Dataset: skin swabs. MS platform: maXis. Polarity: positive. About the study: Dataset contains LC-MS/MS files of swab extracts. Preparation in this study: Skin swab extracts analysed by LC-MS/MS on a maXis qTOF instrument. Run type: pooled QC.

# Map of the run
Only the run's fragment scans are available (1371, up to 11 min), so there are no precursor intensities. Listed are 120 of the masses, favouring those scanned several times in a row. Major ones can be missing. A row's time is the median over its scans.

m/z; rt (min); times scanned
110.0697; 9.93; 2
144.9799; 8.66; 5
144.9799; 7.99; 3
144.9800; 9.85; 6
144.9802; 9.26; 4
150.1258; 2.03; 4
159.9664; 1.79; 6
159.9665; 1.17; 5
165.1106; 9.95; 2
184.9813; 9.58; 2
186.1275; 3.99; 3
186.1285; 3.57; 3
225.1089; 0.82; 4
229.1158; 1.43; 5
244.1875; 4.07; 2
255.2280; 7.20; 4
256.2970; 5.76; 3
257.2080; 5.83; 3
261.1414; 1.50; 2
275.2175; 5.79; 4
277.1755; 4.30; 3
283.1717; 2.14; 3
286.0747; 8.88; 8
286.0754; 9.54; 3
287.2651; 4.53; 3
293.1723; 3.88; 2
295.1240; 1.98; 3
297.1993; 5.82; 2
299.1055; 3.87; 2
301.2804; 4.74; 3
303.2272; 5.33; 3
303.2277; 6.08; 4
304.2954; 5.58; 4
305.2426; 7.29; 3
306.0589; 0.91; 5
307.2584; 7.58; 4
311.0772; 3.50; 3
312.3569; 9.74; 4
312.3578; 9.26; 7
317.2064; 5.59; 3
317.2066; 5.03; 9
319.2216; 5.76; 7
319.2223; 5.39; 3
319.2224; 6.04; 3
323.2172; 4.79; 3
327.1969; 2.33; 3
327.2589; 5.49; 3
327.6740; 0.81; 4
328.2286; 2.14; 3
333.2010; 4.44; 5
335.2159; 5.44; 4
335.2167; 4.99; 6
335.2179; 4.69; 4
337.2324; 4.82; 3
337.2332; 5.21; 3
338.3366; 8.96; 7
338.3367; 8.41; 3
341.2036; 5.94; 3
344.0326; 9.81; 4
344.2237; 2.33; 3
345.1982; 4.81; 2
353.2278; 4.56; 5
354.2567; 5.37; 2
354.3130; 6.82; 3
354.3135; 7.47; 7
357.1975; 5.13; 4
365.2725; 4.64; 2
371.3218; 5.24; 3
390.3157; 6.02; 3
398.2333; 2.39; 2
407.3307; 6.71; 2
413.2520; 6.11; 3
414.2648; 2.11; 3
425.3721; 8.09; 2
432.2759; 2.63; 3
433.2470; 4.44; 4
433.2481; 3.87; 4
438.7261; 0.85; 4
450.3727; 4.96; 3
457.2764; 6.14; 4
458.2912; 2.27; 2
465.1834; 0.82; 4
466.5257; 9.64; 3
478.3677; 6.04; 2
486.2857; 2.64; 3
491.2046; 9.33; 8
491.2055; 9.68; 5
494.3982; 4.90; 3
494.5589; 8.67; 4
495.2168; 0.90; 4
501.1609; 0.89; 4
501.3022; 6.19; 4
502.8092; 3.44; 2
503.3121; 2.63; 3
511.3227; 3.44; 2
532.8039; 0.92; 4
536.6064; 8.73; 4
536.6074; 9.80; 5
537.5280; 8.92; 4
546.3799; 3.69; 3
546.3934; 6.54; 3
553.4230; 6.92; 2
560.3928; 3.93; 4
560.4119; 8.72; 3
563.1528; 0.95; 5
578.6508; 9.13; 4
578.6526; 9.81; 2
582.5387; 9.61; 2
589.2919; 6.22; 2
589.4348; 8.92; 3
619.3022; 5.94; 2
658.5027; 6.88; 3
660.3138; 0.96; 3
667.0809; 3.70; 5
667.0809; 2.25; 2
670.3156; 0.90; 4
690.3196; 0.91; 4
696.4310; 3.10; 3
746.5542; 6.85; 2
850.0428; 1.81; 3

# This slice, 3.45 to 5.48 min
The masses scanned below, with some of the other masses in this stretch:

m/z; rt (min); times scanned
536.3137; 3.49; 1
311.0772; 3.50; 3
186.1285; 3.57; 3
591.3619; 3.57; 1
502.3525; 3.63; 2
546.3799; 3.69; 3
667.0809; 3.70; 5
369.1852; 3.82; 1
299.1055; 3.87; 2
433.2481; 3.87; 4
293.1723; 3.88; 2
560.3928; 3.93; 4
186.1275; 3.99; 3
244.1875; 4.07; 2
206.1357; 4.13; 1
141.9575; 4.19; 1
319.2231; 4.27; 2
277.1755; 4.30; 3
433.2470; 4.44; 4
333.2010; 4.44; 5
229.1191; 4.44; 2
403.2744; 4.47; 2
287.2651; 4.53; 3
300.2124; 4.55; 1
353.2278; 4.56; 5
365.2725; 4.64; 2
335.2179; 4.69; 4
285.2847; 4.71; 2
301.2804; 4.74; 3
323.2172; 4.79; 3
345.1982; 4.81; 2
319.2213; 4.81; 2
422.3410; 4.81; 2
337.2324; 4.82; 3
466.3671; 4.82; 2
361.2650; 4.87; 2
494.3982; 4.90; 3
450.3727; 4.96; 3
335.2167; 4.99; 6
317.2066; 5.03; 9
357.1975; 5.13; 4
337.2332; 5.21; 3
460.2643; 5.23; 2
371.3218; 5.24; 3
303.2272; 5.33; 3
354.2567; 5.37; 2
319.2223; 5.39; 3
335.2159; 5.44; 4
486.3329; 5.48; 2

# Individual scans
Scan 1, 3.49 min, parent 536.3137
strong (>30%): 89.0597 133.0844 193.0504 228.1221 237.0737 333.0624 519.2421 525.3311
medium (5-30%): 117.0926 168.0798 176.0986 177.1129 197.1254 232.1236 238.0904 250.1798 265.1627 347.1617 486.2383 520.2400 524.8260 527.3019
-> Low-mass fragments fit 117.0926 C6H13O2+, 89.0597 C4H9O2+. Possible markers: 89.0597 (polyethylene glycol unit). No formula scored well. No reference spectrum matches.

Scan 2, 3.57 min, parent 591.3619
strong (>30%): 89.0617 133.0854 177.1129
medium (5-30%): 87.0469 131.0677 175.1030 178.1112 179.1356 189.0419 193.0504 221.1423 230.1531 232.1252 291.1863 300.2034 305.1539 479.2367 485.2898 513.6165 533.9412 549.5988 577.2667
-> Likely HO-PEG13-OH, OCCOCCOCCOCCOCCOCCOCCOCCOCCOCCOCCOCCOCCO (C26H54O14, [M+H]+). Estimated probability 0.85. Likely class: Organooxygen compounds.
Ranked candidates for C26H54O14 [M+H]+: HO-PEG13-OH, OCCOCCOCCOCCOCCOCCOCCOCCOCCOCCOCCOCCOCCO (0.85); other (0.15)
Peak formulas, by exact mass: 133.0854 C6H13O3+; 177.1129 C8H17O4+; 193.0504 C10H9O4+; 305.1539 C21H21O2+; 479.2367 C18H39O14+; 485.2898 C22H45O11+

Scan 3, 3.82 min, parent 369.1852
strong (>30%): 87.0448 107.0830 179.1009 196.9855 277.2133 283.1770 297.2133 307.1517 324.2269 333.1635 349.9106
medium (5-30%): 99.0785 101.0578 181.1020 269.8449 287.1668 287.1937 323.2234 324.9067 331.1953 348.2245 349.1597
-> Losses from the precursor: 2 H2O to 333.1635. Low-mass fragments fit 87.0448 C4H7O2+. No formula scored well. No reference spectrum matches.

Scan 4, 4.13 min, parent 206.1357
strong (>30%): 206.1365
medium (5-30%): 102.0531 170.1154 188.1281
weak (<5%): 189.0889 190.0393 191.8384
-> C9H19NO4, seen as [M+H]+; assigned to Dexpanthenol, CC(C)(CO)C(O)C(=O)NCCCO. Estimated probability 0.91. Likely class: Fatty Acyls.
Ranked candidates for C9H19NO4 [M+H]+: Dexpanthenol, CC(C)(CO)C(O)C(=O)NCCCO (0.91); other (0.09)
Peak formulas, by exact mass: 102.0531 C4H8NO2+; 170.1154 C9H16NO2+ loss of 2 H2O; 188.1281 C9H18NO3+ loss of H2O; 206.1365 precursor

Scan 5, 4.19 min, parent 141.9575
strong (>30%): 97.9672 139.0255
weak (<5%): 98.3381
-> Reads as inorganic or metal-containing ion. A better scan would help confirm this. Estimated probability 0.77.

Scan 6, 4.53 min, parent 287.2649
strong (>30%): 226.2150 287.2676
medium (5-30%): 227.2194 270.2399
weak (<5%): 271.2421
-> C16H35N2O2+; most likely C16H34N2O2 as [M+H]+. No structure assigned. Estimated probability 0.99.
Ranked candidates for C16H34N2O2 [M+H]+: N-[2-(2-hydroxyethylamino)ethyl]dodecanamide, CCCCCCCCCCCC(=O)NCCNCCO (0.47); N-(2-aminoethyl)-N-(2-hydroxyethyl)dodecanamide, CCCCCCCCCCCC(=O)N(CCN)CCO (0.05); other (0.48)
Peak formulas, by exact mass: 226.2150 C14H28NO+ loss of C2H7NO; 270.2399 C16H32NO2+ loss of NH3; 287.2676 precursor

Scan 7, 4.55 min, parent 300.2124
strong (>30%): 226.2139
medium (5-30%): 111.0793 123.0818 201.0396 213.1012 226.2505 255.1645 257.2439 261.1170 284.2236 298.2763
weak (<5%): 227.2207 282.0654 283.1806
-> Losses from the precursor: C2H2O3 to 226.2139. Low-mass fragments fit 123.0818 C8H11O+. No formula scored well. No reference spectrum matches.

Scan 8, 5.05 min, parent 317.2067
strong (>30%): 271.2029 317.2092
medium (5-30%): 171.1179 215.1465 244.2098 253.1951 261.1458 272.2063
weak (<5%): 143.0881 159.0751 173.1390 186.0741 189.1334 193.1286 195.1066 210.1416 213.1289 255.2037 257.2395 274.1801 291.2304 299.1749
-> Ion formula C20H29O3+; adduct and structure open. A better scan would help confirm this.

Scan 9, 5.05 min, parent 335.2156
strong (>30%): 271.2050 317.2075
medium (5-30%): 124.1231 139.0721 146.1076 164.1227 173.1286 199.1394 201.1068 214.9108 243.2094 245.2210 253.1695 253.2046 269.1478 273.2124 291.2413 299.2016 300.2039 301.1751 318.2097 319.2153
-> Tentative composition C20H29O4+. The selected precursor is its M+2 isotope peak.

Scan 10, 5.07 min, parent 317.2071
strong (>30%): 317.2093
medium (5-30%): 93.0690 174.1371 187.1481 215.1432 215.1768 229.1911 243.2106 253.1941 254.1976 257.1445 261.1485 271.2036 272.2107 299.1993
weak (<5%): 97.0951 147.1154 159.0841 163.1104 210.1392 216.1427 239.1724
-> C20H29O3+; most likely C20H28O3 as [M+H]+. No structure assigned. A better scan would help confirm this. Estimated probability 0.78.
Ranked candidates for C20H28O3 [M+H]+: 7-oxo-13-epi-pimara-8,15-dien-18-oic acid, C=CC1(C)CCC2=C(C1)C(=O)CC1C(C)(C(=O)O)CCCC21C (0.12); other (0.88)
Peak formulas, by exact mass: 93.0690 C7H9+; 147.1154 C11H15+; 163.1104 C11H15O+; 187.1481 C14H19+; 215.1432 C15H19O+; 215.1768 C16H23+; 243.2106 C18H27+ loss of C2H2O3; 253.1941 C19H25+ loss of CH2O2 + H2O; 261.1485 C16H21O3+ loss of C4H8; 271.2036 C19H27O+ loss of CH2O2; 299.1993 C20H27O2+ loss of H2O; 317.2093 precursor

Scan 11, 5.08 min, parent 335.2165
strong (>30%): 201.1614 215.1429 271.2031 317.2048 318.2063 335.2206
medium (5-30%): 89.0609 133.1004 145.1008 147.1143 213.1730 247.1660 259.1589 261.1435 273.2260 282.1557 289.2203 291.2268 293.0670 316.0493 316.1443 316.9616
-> Tentative composition C15H31N2O6+. This ion alone may not settle the call. Estimated probability 0.53.
Peak formulas, by exact mass: 89.0609 C4H9O2+; 133.1004 C10H13+; 145.1008 C11H13+; 147.1143 C6H15N2O2+; 201.1614 C10H21N2O2+; 247.1660 C11H23N2O4+ loss of C4H8O2; 261.1435 C11H21N2O5+ loss of C4H10O; 271.2031 C14H27N2O3+ loss of CH2O2 + H2O; 291.2268 C14H31N2O4+ loss of CO2; 317.2048 C15H29N2O5+ loss of H2O

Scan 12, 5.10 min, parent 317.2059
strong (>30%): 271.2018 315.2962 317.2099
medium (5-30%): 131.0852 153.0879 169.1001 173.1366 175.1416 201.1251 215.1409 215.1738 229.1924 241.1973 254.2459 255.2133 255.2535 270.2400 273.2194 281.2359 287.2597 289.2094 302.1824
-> Tentative composition C15H29N2O5+. A better scan would help confirm this. Estimated probability 0.76.
Peak formulas, by exact mass: 131.0852 C10H11+; 153.0879 C4H13N2O4+; 169.1001 C13H13+; 215.1409 C10H19N2O3+; 215.1738 C11H23N2O2+; 229.1924 C12H25N2O2+ loss of C3H4O3; 271.2018 C14H27N2O3+ loss of CH2O2; 273.2194 C14H29N2O3+ loss of CO2; 289.2094 C14H29N2O4+ loss of CO; 317.2099 precursor

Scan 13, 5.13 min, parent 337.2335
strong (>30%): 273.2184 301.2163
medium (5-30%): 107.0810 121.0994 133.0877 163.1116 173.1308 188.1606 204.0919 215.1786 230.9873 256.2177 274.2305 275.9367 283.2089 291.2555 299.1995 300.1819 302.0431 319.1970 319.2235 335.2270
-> Ion formula C20H33O4+; adduct and structure open. A better scan would help confirm this.

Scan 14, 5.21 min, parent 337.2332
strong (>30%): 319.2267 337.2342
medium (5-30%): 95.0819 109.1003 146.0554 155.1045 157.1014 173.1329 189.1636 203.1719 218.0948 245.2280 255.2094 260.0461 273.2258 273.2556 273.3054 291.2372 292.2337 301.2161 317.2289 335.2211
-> Ion formula C20H33O4+; adduct and structure open. A better scan would help confirm this.

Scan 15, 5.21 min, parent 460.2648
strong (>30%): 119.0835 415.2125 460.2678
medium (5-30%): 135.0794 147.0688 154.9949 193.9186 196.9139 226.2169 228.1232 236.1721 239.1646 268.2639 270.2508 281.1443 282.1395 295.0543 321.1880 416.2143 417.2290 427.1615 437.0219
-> Tentatively N=C(N)c1ccc(OCCCC2CCN(CCCOc3ccc(C(=N)N)cc3)CC2)cc1 or a related isomer (C25H35N5O2, [M+Na]+). Estimated probability 0.58.
Ranked candidates for C25H35N5O2 [M+Na]+: N=C(N)c1ccc(OCCCC2CCN(CCCOc3ccc(C(=N)N)cc3)CC2)cc1 (0.45); other (0.55)
Peak formulas, by exact mass: 226.2169 C14H28NO+; 236.1721 C11H23N3NaO+; 321.1880 C22H25O2+; 415.2125 C23H28N4NaO2+ loss of C2H7N; 417.2290 C23H30N4NaO2+ loss of C2H5N; 460.2678 precursor

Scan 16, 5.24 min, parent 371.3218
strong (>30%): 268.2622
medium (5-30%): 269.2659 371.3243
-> Tentative composition C21H43N2O3+. Estimated probability 0.73.
Peak formulas, by exact mass: 268.2622 C17H34NO+; 371.3243 precursor

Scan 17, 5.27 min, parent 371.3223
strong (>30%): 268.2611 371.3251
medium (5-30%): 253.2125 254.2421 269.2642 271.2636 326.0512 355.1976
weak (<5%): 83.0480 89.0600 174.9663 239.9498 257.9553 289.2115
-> Tentative composition C21H43N2O3+. A better scan would help confirm this. Estimated probability 0.72.
Peak formulas, by exact mass: 83.0480 C5H7O+; 268.2611 C17H34NO+; 271.2636 C17H35O2+; 371.3251 precursor

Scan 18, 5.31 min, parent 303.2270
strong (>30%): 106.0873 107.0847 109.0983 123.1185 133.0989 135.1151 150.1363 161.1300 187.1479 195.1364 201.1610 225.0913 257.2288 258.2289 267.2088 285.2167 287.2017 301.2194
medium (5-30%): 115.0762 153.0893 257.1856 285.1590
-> Losses from the precursor: H2O to 285.2167, C2H6O to 257.1856. Low-mass fragments fit 123.1185 C9H15+, 106.0873 C4H12NO2+. No formula scored well. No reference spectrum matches.

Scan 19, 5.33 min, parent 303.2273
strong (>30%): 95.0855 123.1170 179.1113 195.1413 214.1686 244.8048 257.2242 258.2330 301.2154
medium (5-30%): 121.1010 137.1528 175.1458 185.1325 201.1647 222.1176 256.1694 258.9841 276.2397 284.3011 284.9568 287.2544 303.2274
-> Losses from the precursor: CH2O2 to 257.2242. Candidate ion formulas, none certain: C15H31N2O4+, score 0.37. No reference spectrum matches.

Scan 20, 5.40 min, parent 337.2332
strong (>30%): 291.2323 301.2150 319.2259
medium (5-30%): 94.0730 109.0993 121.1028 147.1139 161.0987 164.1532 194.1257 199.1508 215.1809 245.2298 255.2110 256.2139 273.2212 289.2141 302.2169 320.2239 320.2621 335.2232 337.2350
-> Tentative composition C20H33O4+. Estimated probability 0.80.
Peak formulas, by exact mass: 109.0993 C8H13+; 121.1028 C9H13+; 215.1809 C16H23+; 255.2110 C19H27+; 273.2212 C19H29O+ loss of CH2O2 + H2O; 289.2141 C19H29O2+ loss of CH4O2; 291.2323 C19H31O2+ loss of CH2O2; 301.2150 C20H29O2+ loss of 2 H2O; 319.2259 C20H31O3+ loss of H2O; 337.2350 precursor

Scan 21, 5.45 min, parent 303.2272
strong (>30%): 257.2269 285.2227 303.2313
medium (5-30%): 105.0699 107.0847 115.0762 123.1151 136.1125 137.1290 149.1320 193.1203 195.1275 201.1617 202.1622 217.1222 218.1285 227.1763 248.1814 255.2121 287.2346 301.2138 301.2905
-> No formula scored well. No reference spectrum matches.

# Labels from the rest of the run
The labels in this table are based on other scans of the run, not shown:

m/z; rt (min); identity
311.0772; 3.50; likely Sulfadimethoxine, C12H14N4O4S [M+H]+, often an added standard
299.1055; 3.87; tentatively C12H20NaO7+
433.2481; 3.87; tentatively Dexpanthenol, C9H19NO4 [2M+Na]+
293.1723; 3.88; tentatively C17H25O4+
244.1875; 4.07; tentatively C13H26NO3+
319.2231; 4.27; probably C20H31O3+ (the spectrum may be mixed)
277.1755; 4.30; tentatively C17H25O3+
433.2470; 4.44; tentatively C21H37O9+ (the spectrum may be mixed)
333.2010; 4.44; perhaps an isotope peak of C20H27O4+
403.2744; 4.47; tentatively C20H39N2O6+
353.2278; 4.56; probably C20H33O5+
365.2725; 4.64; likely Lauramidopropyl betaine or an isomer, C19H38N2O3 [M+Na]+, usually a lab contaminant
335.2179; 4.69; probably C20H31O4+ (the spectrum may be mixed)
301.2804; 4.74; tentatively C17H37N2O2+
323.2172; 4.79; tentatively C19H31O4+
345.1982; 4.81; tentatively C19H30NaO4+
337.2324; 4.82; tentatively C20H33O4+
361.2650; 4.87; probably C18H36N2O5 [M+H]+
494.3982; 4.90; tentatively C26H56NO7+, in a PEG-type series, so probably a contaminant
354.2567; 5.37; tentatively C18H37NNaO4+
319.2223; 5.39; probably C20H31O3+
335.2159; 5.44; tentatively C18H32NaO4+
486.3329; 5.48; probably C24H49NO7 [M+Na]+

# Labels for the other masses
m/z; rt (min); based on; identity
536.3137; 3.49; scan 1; no label
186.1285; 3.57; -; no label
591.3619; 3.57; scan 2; likely HO-PEG13-OH, C26H54O14 [M+H]+, usually a lab contaminant
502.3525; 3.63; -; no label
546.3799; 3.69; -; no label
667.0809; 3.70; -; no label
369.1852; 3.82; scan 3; no label
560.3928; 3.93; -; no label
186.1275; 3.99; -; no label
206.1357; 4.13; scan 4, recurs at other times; Dexpanthenol, C9H19NO4 [M+H]+ (perhaps background, or a peak's tail)
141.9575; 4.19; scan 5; probably an inorganic or metal-containing ion
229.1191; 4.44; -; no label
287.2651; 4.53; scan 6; probably C16H34N2O2 [M+H]+
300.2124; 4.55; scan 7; no label
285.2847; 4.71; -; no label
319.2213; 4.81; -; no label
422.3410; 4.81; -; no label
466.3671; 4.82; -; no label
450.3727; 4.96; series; probably an ethoxylated polymer, one of a series with steps of C2H4O
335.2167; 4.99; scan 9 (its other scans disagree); perhaps an isotope peak of C20H29O4+
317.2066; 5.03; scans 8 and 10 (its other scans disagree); probably C20H28O3 [M+H]+
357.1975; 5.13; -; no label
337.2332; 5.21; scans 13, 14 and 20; probably C20H33O4+
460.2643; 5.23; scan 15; tentatively N=C(N)c1ccc(OCCCC2CCN(CCCOc3ccc(C(=N)N)cc3)CC2)cc1 or an isomer, C25H35N5O2 [M+Na]+
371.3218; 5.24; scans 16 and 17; tentatively C21H43N2O3+
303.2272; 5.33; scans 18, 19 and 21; no label